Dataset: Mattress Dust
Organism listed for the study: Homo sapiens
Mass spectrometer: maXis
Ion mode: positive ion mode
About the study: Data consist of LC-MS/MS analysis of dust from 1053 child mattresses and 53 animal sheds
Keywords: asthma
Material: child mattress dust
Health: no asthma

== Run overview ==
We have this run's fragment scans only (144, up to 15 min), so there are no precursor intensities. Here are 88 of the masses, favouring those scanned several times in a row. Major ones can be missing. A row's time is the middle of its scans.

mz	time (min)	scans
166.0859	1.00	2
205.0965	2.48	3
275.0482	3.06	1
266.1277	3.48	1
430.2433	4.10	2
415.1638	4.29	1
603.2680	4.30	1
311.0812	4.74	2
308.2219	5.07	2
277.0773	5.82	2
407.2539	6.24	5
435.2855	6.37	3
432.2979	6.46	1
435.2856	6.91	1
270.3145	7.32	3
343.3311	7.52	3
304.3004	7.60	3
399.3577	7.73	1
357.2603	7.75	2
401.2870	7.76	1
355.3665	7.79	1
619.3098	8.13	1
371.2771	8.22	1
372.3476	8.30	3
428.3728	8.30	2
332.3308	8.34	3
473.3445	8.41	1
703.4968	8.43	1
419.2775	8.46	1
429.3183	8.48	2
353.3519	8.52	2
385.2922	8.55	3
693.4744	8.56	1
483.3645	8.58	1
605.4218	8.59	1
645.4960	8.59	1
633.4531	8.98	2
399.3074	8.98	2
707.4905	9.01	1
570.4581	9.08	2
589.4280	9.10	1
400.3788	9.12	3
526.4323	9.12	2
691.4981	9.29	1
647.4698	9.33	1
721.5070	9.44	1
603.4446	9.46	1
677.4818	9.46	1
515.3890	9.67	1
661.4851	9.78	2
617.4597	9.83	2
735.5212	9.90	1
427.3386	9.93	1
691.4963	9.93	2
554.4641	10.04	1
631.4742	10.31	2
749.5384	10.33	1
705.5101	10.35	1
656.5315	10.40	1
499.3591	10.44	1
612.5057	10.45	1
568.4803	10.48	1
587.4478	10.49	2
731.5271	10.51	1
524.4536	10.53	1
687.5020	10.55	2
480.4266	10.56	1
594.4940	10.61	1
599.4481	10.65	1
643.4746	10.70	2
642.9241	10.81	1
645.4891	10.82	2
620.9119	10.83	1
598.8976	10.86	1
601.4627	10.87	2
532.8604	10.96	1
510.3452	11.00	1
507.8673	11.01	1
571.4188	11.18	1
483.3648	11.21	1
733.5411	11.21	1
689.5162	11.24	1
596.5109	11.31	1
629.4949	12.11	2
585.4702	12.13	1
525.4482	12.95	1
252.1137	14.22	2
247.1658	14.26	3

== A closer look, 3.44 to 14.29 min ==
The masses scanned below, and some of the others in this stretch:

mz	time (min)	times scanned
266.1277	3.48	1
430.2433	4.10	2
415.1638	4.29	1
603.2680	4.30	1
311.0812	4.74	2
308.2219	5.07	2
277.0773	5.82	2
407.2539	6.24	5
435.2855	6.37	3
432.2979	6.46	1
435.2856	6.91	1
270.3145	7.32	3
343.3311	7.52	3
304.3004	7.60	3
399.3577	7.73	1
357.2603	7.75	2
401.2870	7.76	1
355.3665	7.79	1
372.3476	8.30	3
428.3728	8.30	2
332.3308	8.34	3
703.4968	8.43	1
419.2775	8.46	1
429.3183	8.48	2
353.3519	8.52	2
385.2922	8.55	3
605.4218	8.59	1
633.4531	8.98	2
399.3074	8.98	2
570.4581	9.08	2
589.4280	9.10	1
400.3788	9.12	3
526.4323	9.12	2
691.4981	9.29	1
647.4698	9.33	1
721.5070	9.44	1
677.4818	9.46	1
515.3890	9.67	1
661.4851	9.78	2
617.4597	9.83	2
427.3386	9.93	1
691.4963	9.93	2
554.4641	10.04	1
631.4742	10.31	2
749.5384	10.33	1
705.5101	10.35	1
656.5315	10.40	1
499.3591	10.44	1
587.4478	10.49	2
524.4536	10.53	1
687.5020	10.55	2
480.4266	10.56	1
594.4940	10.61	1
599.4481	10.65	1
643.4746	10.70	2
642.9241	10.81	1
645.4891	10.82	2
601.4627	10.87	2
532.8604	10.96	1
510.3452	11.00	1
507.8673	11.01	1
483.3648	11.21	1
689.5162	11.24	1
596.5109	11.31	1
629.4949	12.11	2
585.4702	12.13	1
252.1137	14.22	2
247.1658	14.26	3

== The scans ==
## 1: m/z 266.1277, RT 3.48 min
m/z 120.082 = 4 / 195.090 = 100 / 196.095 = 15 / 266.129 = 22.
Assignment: Ion C16H16N3O+, likely [M+H]+ of C16H15N3O; structure open. Confidence 0.79.

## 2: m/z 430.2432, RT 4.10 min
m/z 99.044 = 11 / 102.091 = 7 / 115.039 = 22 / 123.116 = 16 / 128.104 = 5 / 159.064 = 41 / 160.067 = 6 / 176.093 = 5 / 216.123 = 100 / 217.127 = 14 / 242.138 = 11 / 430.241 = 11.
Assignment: Likely COC(=O)CCC(=O)OCCN1C(C)(C)CC(OC(=O)CCC(=O)OC)CC1(C)C (C21H35NO8, [M+H]+). Confidence 0.78.
Structure candidates for C21H35NO8 [M+H]+, most likely first:
- COC(=O)CCC(=O)OCCN1C(C)(C)CC(OC(=O)CCC(=O)OC)CC1(C)C, p=0.78
- not listed, p=0.22

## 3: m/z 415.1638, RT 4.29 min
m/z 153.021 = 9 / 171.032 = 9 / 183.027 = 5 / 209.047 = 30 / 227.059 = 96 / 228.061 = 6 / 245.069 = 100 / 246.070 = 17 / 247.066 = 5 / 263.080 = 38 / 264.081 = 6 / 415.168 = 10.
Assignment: Candidate ion formulas, none certain: C17H27N4O6S+ 0.08.

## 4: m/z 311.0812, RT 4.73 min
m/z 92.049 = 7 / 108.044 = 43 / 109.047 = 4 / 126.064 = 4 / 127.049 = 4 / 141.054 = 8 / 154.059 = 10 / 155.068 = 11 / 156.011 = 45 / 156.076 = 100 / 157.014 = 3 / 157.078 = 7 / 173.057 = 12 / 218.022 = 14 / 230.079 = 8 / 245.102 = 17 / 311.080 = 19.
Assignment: Likely Sulfadimethoxine, COc1cc(NS(=O)(=O)c2ccc(N)cc2)nc(OC)n1 (C12H14N4O4S, [M+H]+). Confidence 0.78. Likely class: Benzene and substituted derivatives.
Structure candidates for C12H14N4O4S [M+H]+, most likely first:
- Sulfadimethoxine, COc1cc(NS(=O)(=O)c2ccc(N)cc2)nc(OC)n1, p=0.78
- sulphamoprine, COc1cc(OC)nc(NS(=O)(=O)c2ccc(N)cc2)n1, p=0.09
- Sulfadoxine, COc1ncnc(NS(=O)(=O)c2ccc(N)cc2)c1OC, p=0.05
- not listed, p=0.08

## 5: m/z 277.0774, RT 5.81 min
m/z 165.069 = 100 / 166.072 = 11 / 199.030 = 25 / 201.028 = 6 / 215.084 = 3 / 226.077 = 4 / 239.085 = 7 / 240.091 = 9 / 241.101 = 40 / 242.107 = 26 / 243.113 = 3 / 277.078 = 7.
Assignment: Likely (2-Chlorophenyl)diphenylmethanol, OC(c1ccccc1)(c1ccccc1)c1ccccc1Cl (C19H15ClO, [M+H-H2O]+). Confidence 0.76. Likely class: Triphenyl compounds.
Structure candidates for C19H15ClO [M+H-H2O]+, most likely first:
- (2-Chlorophenyl)diphenylmethanol, OC(c1ccccc1)(c1ccccc1)c1ccccc1Cl, p=0.76
- not listed, p=0.24

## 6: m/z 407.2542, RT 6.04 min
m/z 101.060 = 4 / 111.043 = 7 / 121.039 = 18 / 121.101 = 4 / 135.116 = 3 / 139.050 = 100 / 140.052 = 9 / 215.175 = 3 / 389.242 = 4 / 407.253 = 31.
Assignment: Best ion formula, uncertain: C22H35N2O5+. Confidence 0.60.

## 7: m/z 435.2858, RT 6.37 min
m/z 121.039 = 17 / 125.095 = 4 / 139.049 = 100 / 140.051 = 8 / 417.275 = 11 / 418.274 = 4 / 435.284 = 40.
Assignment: Ion C24H39N2O5+, likely [M+H]+ of C24H38N2O5; structure open. Confidence 0.83.
Structure candidates for C24H38N2O5 [M+H]+, most likely first:
- O=C(O)CCCCCCCCCCCCCCCCC(=O)Nc1ncccc1C(=O)O (in silico), p=0.11
- not listed, p=0.89

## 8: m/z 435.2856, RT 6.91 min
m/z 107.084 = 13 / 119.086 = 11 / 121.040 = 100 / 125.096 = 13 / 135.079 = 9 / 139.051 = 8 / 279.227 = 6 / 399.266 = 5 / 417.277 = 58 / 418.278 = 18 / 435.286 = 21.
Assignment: Candidate ion formulas, none certain: C24H39N2O5+ 0.80. Top candidate: [M+H]+ of C24H38N2O5. Mass differences fit H2O to 417.277.

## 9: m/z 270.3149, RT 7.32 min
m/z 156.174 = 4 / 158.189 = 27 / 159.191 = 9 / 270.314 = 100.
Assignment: Likely Dimethyldioctylammonium, CCCCCCCC[N+](C)(C)CCCCCCCC (C18H40N, [M]+). Confidence 0.83.
Structure candidates for C18H40N [M]+, most likely first:
- Dimethyldioctylammonium, CCCCCCCC[N+](C)(C)CCCCCCCC, p=0.83
- not listed, p=0.17

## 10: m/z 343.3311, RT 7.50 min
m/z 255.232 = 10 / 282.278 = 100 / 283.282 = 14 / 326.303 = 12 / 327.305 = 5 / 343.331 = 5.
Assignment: Ion C20H43N2O2+, likely [M+H]+ of C20H42N2O2; structure open. Confidence 0.99.

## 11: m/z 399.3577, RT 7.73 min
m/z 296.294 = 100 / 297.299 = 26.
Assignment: [M+H]+ of C23H46N2O3; probably pendecamaine, CCCCCCCCCCCCCCCC(=O)NCCC[N+](C)(C)CC(=O)[O-] or a near isomer. Confidence 0.80.

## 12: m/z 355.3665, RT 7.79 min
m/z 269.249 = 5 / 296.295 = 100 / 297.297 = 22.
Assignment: [M]+ of C22H47N2O; a weak lead is 3-(hexadecanoylamino)propyl-trimethylazanium, CCCCCCCCCCCCCCCC(=O)NCCC[N+](C)(C)C or something close to it. Confidence 0.51.

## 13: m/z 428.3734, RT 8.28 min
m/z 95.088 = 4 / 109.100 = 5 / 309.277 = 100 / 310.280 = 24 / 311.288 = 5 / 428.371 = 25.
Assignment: [M]+ of C25H50NO4; a weak lead is CCCCCCCCC=CCCCCCCCC(=O)OCC[N+](C)(CCO)CCO or something close to it. Confidence 0.59.

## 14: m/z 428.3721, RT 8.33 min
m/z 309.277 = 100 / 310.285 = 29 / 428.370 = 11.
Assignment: Ion formula C25H50NO4+; adduct and structure open. Confidence 0.98.
Structure candidates for C25H50NO4 [M]+, most likely first:
- CCCCCCCCC=CCCCCCCCC(=O)OCC[N+](C)(CCO)CCO, p=0.23
- not listed, p=0.77

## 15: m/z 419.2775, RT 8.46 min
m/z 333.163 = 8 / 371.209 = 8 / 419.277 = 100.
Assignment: Best ion formula, uncertain: C23H40NaO5+. Another ion of the same compound would help confirm this.

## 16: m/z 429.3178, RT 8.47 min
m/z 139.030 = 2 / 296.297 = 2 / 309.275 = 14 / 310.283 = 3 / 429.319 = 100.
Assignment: [M+Na]+ of C22H46O6; probably Laureth-5, CCCCCCCCCCCCOCCOCCOCCOCCOCCO or a near isomer. Another ion of the same compound would help confirm this. Confidence 0.71.

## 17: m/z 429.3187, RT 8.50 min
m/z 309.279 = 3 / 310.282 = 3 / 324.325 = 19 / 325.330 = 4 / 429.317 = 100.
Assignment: Ion formula C22H46NaO6+; adduct and structure open. Another ion of the same compound would help confirm this.

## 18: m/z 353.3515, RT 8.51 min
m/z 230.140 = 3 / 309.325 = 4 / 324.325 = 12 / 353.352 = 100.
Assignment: Ion C22H45N2O+, likely [M+H]+ of C22H44N2O; structure open. Confidence 0.74.
Structure candidates, most likely first:
- 2-(2-heptadecyl-4,5-dihydroimidazol-1-yl)ethanol, CCCCCCCCCCCCCCCCCC1=NCCN1CCO as [M+H]+, p=0.43
- CCCCCCCCCCCCCCCC1=NCC[N+]1(CC)CCO as [M]+, p=0.04
- not listed, p=0.53

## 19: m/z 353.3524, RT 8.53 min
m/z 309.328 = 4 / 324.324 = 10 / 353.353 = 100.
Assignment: Best ion formula, uncertain: C22H45N2O+. Confidence 0.69.
Structure candidates, most likely first:
- 2-(2-heptadecyl-4,5-dihydroimidazol-1-yl)ethanol, CCCCCCCCCCCCCCCCCC1=NCCN1CCO as [M+H]+, p=0.39
- 1-(2-heptadecyl-4,5-dihydroimidazol-1-yl)ethanol, CCCCCCCCCCCCCCCCCC1=NCCN1C(C)O as [M+H]+, p=0.07
- CCCCCCCCCCCCCCCC1=NCC[N+]1(CC)CCO as [M]+, p=0.04
- not listed, p=0.50

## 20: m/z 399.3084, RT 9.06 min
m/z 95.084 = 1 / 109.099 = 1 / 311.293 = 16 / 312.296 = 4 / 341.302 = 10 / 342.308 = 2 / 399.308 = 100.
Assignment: [M+Na]+ of C21H44O5; a weak lead is 2-[2-[2-(2-tridecan-7-yloxyethoxy)ethoxy]ethoxy]ethanol, CCCCCCC(CCCCCC)OCCOCCOCCOCCO or something close to it. Another ion of the same compound would help confirm this. Confidence 0.51.

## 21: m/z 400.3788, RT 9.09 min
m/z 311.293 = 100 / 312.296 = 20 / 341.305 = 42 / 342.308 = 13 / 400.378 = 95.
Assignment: Ion C24H50NO3+, likely [M]+ of C24H50NO3; structure open. Confidence 0.81.

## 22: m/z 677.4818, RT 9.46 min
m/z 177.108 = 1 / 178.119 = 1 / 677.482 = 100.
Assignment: [M+Na]+ of C34H70O11; a weak lead is CCCCCCCCCCCCCCOCCOCCOCCOCCOCCOCCOCCOCCOCCOCCO or something close to it. Another ion of the same compound would help confirm this. Confidence 0.51.

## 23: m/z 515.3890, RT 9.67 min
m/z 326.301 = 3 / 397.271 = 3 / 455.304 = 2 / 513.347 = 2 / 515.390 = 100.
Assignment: Best ion formula, uncertain: C27H56NaO7+. Another ion of the same compound would help confirm this.

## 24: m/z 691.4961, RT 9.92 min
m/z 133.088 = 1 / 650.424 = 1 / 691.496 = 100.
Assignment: Best ion formula, uncertain: C35H72NaO11+. Another ion of the same compound would help confirm this.

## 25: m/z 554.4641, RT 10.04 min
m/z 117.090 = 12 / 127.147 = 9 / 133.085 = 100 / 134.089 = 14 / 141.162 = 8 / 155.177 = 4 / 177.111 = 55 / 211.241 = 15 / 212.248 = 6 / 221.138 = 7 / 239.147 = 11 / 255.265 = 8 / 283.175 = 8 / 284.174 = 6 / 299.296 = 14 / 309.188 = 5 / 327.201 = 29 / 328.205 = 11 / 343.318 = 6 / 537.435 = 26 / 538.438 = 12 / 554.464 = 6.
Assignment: [M+NH4]+ of C29H60O8; a weak lead is CCCCCCCCCCCCCCCOCCOCCOCCOCCOCCOCCOCCO or something close to it. Confidence 0.54.

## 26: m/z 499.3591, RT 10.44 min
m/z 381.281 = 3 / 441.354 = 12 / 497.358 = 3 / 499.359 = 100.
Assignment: Ion C26H52NaO7+, likely [M+Na]+ of C26H52O7; structure open. A better scan would help confirm this. Confidence 0.74.
Structure candidates for C26H52O7 [M+Na]+, most likely first:
- CCCCCCCCCCCCCCCC(=O)OCCOCCOCCOCCOCCO, p=0.33
- CCCCCCCCOCCOCCOCCOCCOCCOC(=O)CCCCCCC, p=0.05
- not listed, p=0.62

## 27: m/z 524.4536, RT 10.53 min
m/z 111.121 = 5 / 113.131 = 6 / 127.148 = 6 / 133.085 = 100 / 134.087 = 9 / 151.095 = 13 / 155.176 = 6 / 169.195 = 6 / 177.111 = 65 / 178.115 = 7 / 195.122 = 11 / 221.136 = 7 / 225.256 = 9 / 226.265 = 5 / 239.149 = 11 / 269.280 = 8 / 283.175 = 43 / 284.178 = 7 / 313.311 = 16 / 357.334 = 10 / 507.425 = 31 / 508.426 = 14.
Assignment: [M+NH4]+ of C28H58O7; a weak lead is CCCCCCCCCCCCCCCCOCCOCCOCCOCCOCCOCCO or something close to it. Confidence 0.52. Likely class: Organooxygen compounds.
Structure candidates for C28H58O7 [M+NH4]+, most likely first:
- CCCCCCCCCCCCCCCCOCCOCCOCCOCCOCCOCCO, p=0.41
- not listed, p=0.59

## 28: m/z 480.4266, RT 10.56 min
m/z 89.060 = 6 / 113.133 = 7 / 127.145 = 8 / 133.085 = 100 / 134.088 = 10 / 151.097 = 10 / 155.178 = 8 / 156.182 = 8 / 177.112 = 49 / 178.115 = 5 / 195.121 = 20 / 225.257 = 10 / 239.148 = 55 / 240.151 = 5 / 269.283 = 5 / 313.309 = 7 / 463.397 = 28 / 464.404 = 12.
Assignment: [M+NH4]+ of C26H54O6; a weak lead is 2-[2-[2-[2-(2-hexadecoxyethoxy)ethoxy]ethoxy]ethoxy]ethanol, CCCCCCCCCCCCCCCCOCCOCCOCCOCCOCCO or something close to it. Confidence 0.50. Likely class: Organooxygen compounds.

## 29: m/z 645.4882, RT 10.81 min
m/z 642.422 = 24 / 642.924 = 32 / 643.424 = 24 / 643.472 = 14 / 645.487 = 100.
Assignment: Best ion formula, uncertain: C34H70NaO9+. Another ion of the same compound would help confirm this.

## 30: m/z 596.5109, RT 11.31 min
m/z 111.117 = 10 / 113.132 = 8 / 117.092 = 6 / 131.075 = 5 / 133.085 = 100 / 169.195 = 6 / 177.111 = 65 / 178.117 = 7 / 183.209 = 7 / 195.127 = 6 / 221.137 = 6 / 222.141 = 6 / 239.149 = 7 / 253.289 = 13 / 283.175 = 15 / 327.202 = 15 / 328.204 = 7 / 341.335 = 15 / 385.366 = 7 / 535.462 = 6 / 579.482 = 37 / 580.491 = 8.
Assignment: [M+NH4]+ of C32H66O8; a weak lead is CCCCCCCCCCCCCCCCCCOCCOCCOCCOCCOCCOCCOCCO or something close to it. Confidence 0.52.

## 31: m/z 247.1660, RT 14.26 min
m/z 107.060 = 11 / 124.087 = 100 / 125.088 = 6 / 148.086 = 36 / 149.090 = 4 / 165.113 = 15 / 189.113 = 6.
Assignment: Best ion formula, uncertain: C12H19N6+. Confidence 0.74.

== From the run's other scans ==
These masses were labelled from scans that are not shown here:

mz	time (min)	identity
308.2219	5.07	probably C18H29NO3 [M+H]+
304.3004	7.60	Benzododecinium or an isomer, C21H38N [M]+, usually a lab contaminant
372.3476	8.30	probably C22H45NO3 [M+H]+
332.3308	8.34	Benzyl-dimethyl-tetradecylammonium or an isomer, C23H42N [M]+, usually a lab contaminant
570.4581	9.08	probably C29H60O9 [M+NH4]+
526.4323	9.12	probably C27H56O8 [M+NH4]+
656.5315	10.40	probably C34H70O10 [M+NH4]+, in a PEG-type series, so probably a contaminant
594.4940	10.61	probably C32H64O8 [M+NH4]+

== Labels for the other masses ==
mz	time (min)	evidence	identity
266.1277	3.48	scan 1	probably C16H15N3O [M+H]+
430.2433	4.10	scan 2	likely COC(=O)CCC(=O)OCCN1C(C)(C)CC(OC(=O)CCC(=O)OC)CC1(C)C, C21H35NO8 [M+H]+, usually a lab contaminant
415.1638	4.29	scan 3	unassigned
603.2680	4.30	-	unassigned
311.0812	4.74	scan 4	likely Sulfadimethoxine, C12H14N4O4S [M+H]+, often an added standard
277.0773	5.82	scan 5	likely (2-Chlorophenyl)diphenylmethanol, C19H15ClO [M+H-H2O]+
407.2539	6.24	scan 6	tentatively C22H35N2O5+
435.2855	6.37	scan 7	probably C24H38N2O5 [M+H]+
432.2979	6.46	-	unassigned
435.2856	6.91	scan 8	unassigned
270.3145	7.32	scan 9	likely Dimethyldioctylammonium, C18H40N [M]+, usually a lab contaminant
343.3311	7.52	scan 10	probably C20H42N2O2 [M+H]+
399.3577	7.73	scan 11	likely pendecamaine or an isomer, C23H46N2O3 [M+H]+, usually a lab contaminant
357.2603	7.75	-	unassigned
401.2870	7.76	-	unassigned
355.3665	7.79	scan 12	tentatively 3-(hexadecanoylamino)propyl-trimethylazanium or an isomer, C22H47N2O [M]+, usually a lab contaminant
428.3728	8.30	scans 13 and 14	tentatively CCCCCCCCC=CCCCCCCCC(=O)OCC[N+](C)(CCO)CCO or an isomer, C25H50NO4 [M]+, usually a lab contaminant
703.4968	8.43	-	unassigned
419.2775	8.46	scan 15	tentatively C23H40NaO5+
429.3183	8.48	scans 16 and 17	likely Laureth-5 or an isomer, C22H46O6 [M+Na]+, usually a lab contaminant
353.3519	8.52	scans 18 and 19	probably C22H44N2O [M+H]+
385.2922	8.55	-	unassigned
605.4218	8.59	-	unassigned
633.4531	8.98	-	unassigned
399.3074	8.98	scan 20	tentatively 2-[2-[2-(2-tridecan-7-yloxyethoxy)ethoxy]ethoxy]ethanol or an isomer, C21H44O5 [M+Na]+, usually a lab contaminant
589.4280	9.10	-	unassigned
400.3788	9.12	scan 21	probably C24H50NO3 [M]+
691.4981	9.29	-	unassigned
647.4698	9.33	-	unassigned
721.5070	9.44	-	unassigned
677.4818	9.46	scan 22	tentatively CCCCCCCCCCCCCCOCCOCCOCCOCCOCCOCCOCCOCCOCCOCCO or an isomer, C34H70O11 [M+Na]+, usually a lab contaminant
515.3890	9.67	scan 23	tentatively C27H56NaO7+
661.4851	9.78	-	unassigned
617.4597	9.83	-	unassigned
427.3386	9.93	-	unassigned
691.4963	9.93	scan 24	tentatively C35H72NaO11+
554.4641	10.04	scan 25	tentatively CCCCCCCCCCCCCCCOCCOCCOCCOCCOCCOCCOCCO or an isomer, C29H60O8 [M+NH4]+, usually a lab contaminant
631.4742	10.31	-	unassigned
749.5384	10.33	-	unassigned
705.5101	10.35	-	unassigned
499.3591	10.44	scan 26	probably C26H52O7 [M+Na]+
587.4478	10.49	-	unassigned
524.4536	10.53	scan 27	tentatively CCCCCCCCCCCCCCCCOCCOCCOCCOCCOCCOCCO or an isomer, C28H58O7 [M+NH4]+, usually a lab contaminant
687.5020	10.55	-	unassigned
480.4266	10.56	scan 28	tentatively 2-[2-[2-[2-(2-hexadecoxyethoxy)ethoxy]ethoxy]ethoxy]ethanol or an isomer, C26H54O6 [M+NH4]+, usually a lab contaminant
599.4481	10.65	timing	probably [M+Na]+ of the molecule that gives 594.4940 (C32H64O8)
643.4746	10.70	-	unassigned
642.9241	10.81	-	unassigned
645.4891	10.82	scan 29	tentatively C34H70NaO9+
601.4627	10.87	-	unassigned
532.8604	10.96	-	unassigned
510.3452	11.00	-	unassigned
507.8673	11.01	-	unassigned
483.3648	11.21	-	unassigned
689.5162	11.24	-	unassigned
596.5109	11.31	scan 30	tentatively CCCCCCCCCCCCCCCCCCOCCOCCOCCOCCOCCOCCOCCO or an isomer, C32H66O8 [M+NH4]+, usually a lab contaminant
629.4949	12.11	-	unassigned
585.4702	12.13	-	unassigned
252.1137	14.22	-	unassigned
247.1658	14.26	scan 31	tentatively C12H19N6+

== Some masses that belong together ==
- At 10.61 min, 2 masses probably come from one molecule, C32H64O8: 594.4940 [M+NH4]+ and 599.4481 [M+Na]+.